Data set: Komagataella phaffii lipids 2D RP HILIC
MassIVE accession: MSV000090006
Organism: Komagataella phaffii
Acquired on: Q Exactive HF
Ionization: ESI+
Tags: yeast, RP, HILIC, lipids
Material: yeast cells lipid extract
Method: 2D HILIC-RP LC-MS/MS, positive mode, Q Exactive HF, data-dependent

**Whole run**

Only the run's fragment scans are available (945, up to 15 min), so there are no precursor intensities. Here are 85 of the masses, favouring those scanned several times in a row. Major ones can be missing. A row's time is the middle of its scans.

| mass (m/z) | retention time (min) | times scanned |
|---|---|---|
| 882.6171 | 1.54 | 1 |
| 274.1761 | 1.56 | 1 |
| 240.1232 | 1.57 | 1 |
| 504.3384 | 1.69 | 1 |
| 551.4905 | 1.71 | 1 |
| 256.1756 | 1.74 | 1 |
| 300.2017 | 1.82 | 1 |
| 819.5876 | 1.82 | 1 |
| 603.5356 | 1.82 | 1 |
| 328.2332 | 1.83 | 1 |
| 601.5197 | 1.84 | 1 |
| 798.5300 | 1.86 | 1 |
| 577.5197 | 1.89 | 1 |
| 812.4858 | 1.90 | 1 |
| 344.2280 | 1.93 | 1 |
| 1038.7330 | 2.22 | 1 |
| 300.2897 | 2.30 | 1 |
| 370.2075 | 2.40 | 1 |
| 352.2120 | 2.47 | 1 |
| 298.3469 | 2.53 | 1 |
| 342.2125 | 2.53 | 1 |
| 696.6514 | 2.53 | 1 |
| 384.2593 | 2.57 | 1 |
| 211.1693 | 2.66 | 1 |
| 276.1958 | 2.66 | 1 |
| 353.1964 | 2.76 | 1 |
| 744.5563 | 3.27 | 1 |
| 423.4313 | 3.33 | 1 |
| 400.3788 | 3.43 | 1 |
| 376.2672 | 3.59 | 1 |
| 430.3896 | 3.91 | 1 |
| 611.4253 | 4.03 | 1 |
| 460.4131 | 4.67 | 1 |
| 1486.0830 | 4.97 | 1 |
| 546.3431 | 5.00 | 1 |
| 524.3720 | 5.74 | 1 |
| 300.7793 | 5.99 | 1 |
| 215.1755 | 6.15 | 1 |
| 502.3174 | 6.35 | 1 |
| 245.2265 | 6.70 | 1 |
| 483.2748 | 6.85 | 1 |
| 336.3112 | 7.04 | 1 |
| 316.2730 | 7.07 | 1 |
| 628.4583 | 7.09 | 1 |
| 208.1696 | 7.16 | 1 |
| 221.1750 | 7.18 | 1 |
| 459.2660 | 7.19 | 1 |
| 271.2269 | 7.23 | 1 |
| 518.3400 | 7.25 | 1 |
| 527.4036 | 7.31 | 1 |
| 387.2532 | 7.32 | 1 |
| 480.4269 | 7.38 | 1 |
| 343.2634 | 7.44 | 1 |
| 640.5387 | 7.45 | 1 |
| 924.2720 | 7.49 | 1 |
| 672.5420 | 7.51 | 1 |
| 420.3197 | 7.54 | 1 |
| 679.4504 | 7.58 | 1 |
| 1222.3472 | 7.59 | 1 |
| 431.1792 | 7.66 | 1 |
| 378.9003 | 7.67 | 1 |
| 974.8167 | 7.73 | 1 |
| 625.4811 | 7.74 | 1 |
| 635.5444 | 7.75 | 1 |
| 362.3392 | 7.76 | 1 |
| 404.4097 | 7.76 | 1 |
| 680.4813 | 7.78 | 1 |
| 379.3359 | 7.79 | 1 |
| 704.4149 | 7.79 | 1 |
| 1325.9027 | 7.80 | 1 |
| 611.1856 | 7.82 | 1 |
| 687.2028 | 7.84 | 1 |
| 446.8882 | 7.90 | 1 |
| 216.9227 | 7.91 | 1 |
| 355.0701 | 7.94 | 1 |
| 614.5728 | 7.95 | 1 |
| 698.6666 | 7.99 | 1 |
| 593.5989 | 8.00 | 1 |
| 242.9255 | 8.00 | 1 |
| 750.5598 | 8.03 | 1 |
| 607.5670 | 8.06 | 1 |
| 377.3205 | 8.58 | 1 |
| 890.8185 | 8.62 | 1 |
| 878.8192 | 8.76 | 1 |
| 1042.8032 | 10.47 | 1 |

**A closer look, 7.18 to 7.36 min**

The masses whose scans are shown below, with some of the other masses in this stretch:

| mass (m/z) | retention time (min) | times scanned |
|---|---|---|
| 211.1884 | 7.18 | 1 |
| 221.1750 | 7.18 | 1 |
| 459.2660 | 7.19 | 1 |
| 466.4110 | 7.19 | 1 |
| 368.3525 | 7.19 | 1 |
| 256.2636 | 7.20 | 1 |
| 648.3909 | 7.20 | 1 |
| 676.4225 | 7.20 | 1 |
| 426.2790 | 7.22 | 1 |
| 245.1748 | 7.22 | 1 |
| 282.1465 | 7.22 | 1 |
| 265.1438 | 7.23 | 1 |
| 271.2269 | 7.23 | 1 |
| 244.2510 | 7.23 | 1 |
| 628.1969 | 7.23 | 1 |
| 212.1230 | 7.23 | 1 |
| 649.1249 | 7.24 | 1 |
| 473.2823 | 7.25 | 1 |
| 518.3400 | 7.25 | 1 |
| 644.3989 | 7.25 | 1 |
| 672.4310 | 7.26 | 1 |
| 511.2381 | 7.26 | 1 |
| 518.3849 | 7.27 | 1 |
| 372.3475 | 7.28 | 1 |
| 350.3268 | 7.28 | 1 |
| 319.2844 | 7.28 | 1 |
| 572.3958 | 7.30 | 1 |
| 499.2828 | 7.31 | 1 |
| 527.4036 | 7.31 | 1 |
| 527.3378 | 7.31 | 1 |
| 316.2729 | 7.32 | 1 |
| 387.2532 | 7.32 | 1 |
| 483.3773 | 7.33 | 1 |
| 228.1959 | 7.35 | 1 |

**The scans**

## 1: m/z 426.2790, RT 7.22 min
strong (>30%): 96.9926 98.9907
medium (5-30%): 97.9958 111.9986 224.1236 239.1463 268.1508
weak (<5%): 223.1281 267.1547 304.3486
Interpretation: Tentative formulas, best first: C22H40N3O3S+, score 0.26.

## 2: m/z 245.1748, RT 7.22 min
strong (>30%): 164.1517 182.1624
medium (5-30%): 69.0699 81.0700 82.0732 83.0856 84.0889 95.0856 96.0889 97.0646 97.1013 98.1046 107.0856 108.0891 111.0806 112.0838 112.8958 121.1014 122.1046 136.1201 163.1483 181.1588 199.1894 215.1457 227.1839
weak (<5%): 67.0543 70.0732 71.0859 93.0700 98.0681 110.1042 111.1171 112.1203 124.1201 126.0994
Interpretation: Ion C13H25O4+, likely [M+H]+ of C13H24O4; structure open. Much of the strong signal is not assigned to this ion.

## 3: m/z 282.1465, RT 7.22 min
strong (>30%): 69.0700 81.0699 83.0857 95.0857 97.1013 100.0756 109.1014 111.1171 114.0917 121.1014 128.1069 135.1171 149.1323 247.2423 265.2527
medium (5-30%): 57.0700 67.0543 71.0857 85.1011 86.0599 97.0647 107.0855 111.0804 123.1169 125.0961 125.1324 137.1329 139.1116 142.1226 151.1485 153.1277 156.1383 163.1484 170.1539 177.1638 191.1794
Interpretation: Best ion formula, uncertain: C13H25KNO3+. Another ion of the same compound would help confirm this.
Annotated peaks:
177.1638 C13H21+
170.1539 C10H20NO+
163.1484 C12H19+
156.1383 C9H18NO+
153.1277 C10H17O+
151.1485 C11H19+
149.1323 C11H17+
142.1226 C8H16NO+
139.1116 C9H15O+
137.1329 C10H17+
135.1171 C10H15+
128.1069 C7H14NO+
125.1324 C9H17+
125.0961 C8H13O+
123.1169 C9H15+
121.1014 C9H13+
114.0917 C6H12NO+
111.1171 C8H15+
111.0804 C7H11O+
109.1014 C8H13+
107.0855 C8H11+
100.0756 C5H10NO+
97.1013 C7H13+
97.0647 C6H9O+
95.0857 C7H11+
86.0599 C4H8NO+
85.1011 C6H13+
83.0857 C6H11+
81.0699 C6H9+
71.0857 C5H11+
69.0700 C5H9+
67.0543 C5H7+
57.0700 C4H9+

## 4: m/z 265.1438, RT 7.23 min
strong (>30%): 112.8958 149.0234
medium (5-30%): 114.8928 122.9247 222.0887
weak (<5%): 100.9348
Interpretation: Ion C15H21O4+, likely [M+H]+ of C15H20O4; structure open. Much of the strong signal is not assigned to this ion.

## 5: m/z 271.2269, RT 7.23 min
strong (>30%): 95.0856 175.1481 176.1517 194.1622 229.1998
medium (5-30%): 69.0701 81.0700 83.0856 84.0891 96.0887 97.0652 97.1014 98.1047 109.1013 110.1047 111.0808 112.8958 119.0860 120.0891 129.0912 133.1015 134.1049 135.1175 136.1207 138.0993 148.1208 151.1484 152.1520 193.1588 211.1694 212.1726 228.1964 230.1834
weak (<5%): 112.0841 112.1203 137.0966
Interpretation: Best ion formula, uncertain: C16H31O3+. The call may need more than this one scan. Much of the strong signal is not assigned to this ion.

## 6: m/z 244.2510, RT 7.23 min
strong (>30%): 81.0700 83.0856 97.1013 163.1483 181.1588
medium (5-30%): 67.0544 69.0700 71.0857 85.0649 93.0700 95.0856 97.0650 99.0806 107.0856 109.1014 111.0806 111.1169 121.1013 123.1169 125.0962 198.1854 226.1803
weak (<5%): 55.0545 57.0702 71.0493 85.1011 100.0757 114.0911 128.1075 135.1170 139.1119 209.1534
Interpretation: No annotation.

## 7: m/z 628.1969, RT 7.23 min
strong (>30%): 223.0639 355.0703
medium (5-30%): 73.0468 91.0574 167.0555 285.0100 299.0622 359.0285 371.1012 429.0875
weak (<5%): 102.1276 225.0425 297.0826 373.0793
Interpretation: Reads as siloxane background ion.

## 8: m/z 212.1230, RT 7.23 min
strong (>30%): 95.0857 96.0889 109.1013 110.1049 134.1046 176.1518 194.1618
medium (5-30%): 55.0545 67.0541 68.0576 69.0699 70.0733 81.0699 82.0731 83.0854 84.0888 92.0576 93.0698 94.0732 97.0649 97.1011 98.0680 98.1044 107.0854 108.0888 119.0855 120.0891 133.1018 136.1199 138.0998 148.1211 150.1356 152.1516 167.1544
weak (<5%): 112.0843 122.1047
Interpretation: Low-mass fragments fit 133.1018 C10H13+, 119.0855 C9H11+, 109.1013 C8H13+, 107.0854 C8H11+, 97.1011 C7H13+, 95.0857 C7H11+, 93.0698 C7H9+, 83.0854 C6H11+, 81.0699 C6H9+, 69.0699 C5H9+, 67.0541 C5H7+, 55.0545 C4H7+.

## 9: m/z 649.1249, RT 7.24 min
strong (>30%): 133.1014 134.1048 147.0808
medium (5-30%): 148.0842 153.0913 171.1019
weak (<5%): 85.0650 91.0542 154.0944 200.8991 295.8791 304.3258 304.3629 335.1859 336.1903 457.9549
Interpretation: Low-mass fragments fit 171.1019 C9H15O3+, 133.1014 C10H13+.

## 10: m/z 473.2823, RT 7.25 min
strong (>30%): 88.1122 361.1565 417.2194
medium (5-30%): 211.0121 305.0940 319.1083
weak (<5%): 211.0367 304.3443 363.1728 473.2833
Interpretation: Ion C28H42O4P+, likely [M+H]+ of C28H41O4P; structure open.
Candidates for C28H41O4P [M+H]+, with the chance of each:
CC(C)(C)c1cc2c(c(C(C)(C)C)c1)OP(=O)(O)Oc1c-2cc(C(C)(C)C)cc1C(C)(C)C: 0.49
CCCc1cc2c(c(C(C)(C)C)c1)OP(=O)(O)Oc1c(cc(CCC)cc1C(C)(C)C)CC2: 0.03
none of these: 0.48
Annotated peaks:
473.2833 C28H42O4P+ (precursor)
417.2194 C24H34O4P+
361.1565 C20H26O4P+
319.1083 C17H20O4P+
305.0940 C16H18O4P+

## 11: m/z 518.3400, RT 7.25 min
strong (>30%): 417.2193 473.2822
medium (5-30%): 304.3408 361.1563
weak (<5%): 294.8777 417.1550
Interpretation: Neutral losses: C2H7N to 473.2822. Tentative formulas, best first: C30H49NO4P+, score 0.21.

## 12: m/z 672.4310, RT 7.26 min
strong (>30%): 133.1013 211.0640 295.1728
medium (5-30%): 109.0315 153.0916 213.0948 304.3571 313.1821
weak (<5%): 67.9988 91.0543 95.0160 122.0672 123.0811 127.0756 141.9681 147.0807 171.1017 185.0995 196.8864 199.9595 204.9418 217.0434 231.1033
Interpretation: Low-mass fragments fit 153.0916 C9H13O2+, 133.1013 C10H13+.

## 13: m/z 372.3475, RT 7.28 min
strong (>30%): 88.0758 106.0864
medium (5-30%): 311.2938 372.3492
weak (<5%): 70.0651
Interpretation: [M+H]+ of C22H45NO3; probably N,N-bis(2-hydroxyethyl)octadecanamide, CCCCCCCCCCCCCCCCCC(=O)N(CCO)CCO or a near isomer. Class: Fatty Acyls.
Annotated peaks:
372.3492 C22H46NO3+ (precursor)
311.2938 C20H39O2+
106.0864 C4H12NO2+
88.0758 C4H10NO+

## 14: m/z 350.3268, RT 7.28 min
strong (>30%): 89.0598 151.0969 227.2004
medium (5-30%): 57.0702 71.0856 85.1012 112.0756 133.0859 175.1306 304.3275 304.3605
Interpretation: [M+NH4]+ of C19H40O4; a weak lead is 2-[2-(2-tridecoxyethoxy)ethoxy]ethanol, CCCCCCCCCCCCCOCCOCCOCCO or something close to it. Class: Organooxygen compounds.
Annotated peaks:
151.0969 C6H15O4+
85.1012 C6H13+
71.0856 C5H11+
57.0702 C4H9+

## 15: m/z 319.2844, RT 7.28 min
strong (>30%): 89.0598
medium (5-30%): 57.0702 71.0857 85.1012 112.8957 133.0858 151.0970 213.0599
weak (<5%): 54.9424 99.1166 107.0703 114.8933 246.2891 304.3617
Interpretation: Ion C18H39O4+, likely [M+H]+ of C18H38O4; structure open. Class: Organooxygen compounds.
Annotated peaks:
151.0970 C6H15O4+
107.0703 C4H11O3+
85.1012 C6H13+
71.0857 C5H11+
57.0702 C4H9+

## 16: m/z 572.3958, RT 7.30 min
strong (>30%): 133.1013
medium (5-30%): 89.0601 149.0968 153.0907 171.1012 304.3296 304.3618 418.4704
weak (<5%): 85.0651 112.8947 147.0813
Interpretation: Ion C34H54NO6+, likely [M+NH4]+ of C34H50O6; structure open.
Annotated peaks:
171.1012 C9H15O3+
153.0907 C9H13O2+
149.0968 C10H13O+
147.0813 C10H11O+
133.1013 C10H13+
85.0651 C5H9O+

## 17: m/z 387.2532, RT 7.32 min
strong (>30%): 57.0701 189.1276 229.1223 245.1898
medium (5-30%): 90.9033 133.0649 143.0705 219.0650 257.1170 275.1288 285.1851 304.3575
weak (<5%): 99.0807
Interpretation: Best ion formula, uncertain: C24H35O4+.
Annotated peaks:
285.1851 C19H25O2+
275.1288 C16H19O4+
257.1170 C16H17O3+
245.1898 C17H25O+
229.1223 C15H17O2+
219.0650 C12H11O4+
189.1276 C13H17O+
143.0705 C7H11O3+
133.0649 C9H9O+
99.0807 C6H11O+
57.0701 C4H9+

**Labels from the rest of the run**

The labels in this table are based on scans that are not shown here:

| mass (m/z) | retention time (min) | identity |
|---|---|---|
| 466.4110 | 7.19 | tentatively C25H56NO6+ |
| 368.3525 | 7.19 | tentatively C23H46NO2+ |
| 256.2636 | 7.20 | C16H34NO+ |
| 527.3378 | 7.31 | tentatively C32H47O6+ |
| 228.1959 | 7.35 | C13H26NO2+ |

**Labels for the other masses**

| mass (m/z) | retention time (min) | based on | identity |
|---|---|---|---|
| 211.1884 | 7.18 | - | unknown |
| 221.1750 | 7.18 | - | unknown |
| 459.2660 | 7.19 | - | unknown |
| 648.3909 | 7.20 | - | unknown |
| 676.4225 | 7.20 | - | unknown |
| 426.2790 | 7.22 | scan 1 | unknown |
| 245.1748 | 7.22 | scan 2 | probably C13H24O4 [M+H]+ (the spectrum may be mixed) |
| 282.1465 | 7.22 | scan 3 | tentatively C13H25KNO3+ |
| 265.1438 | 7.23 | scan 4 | probably C15H20O4 [M+H]+ (the spectrum may be mixed) |
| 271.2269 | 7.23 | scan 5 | tentatively C16H31O3+ (the spectrum may be mixed) |
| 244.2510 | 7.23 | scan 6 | unknown |
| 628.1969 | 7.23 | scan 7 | probably a siloxane background ion |
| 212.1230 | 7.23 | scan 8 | unknown |
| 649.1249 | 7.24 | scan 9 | unknown |
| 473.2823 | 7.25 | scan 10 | probably C28H41O4P [M+H]+ |
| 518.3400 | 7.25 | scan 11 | unknown |
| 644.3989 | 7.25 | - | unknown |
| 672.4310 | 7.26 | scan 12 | unknown |
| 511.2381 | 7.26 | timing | probably [M+K]+ of the molecule that gives 473.2823 (C28H41O4P) |
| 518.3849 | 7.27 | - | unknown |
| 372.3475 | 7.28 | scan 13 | likely N,N-bis(2-hydroxyethyl)octadecanamide or an isomer, C22H45NO3 [M+H]+, usually a lab contaminant |
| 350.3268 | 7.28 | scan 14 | tentatively 2-[2-(2-tridecoxyethoxy)ethoxy]ethanol or an isomer, C19H40O4 [M+NH4]+, usually a lab contaminant |
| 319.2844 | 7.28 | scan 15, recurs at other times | probably C18H38O4 [M+H]+ (perhaps background, or a peak's tail) |
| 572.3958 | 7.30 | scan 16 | probably C34H50O6 [M+NH4]+ |
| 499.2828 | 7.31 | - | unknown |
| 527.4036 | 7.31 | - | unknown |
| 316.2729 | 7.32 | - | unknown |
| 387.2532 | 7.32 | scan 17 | tentatively C24H35O4+ |
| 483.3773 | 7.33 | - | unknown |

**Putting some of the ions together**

- At 7.25 min, 2 masses probably come from one molecule, C28H41O4P: 473.2823 [M+H]+ and 511.2381 [M+K]+.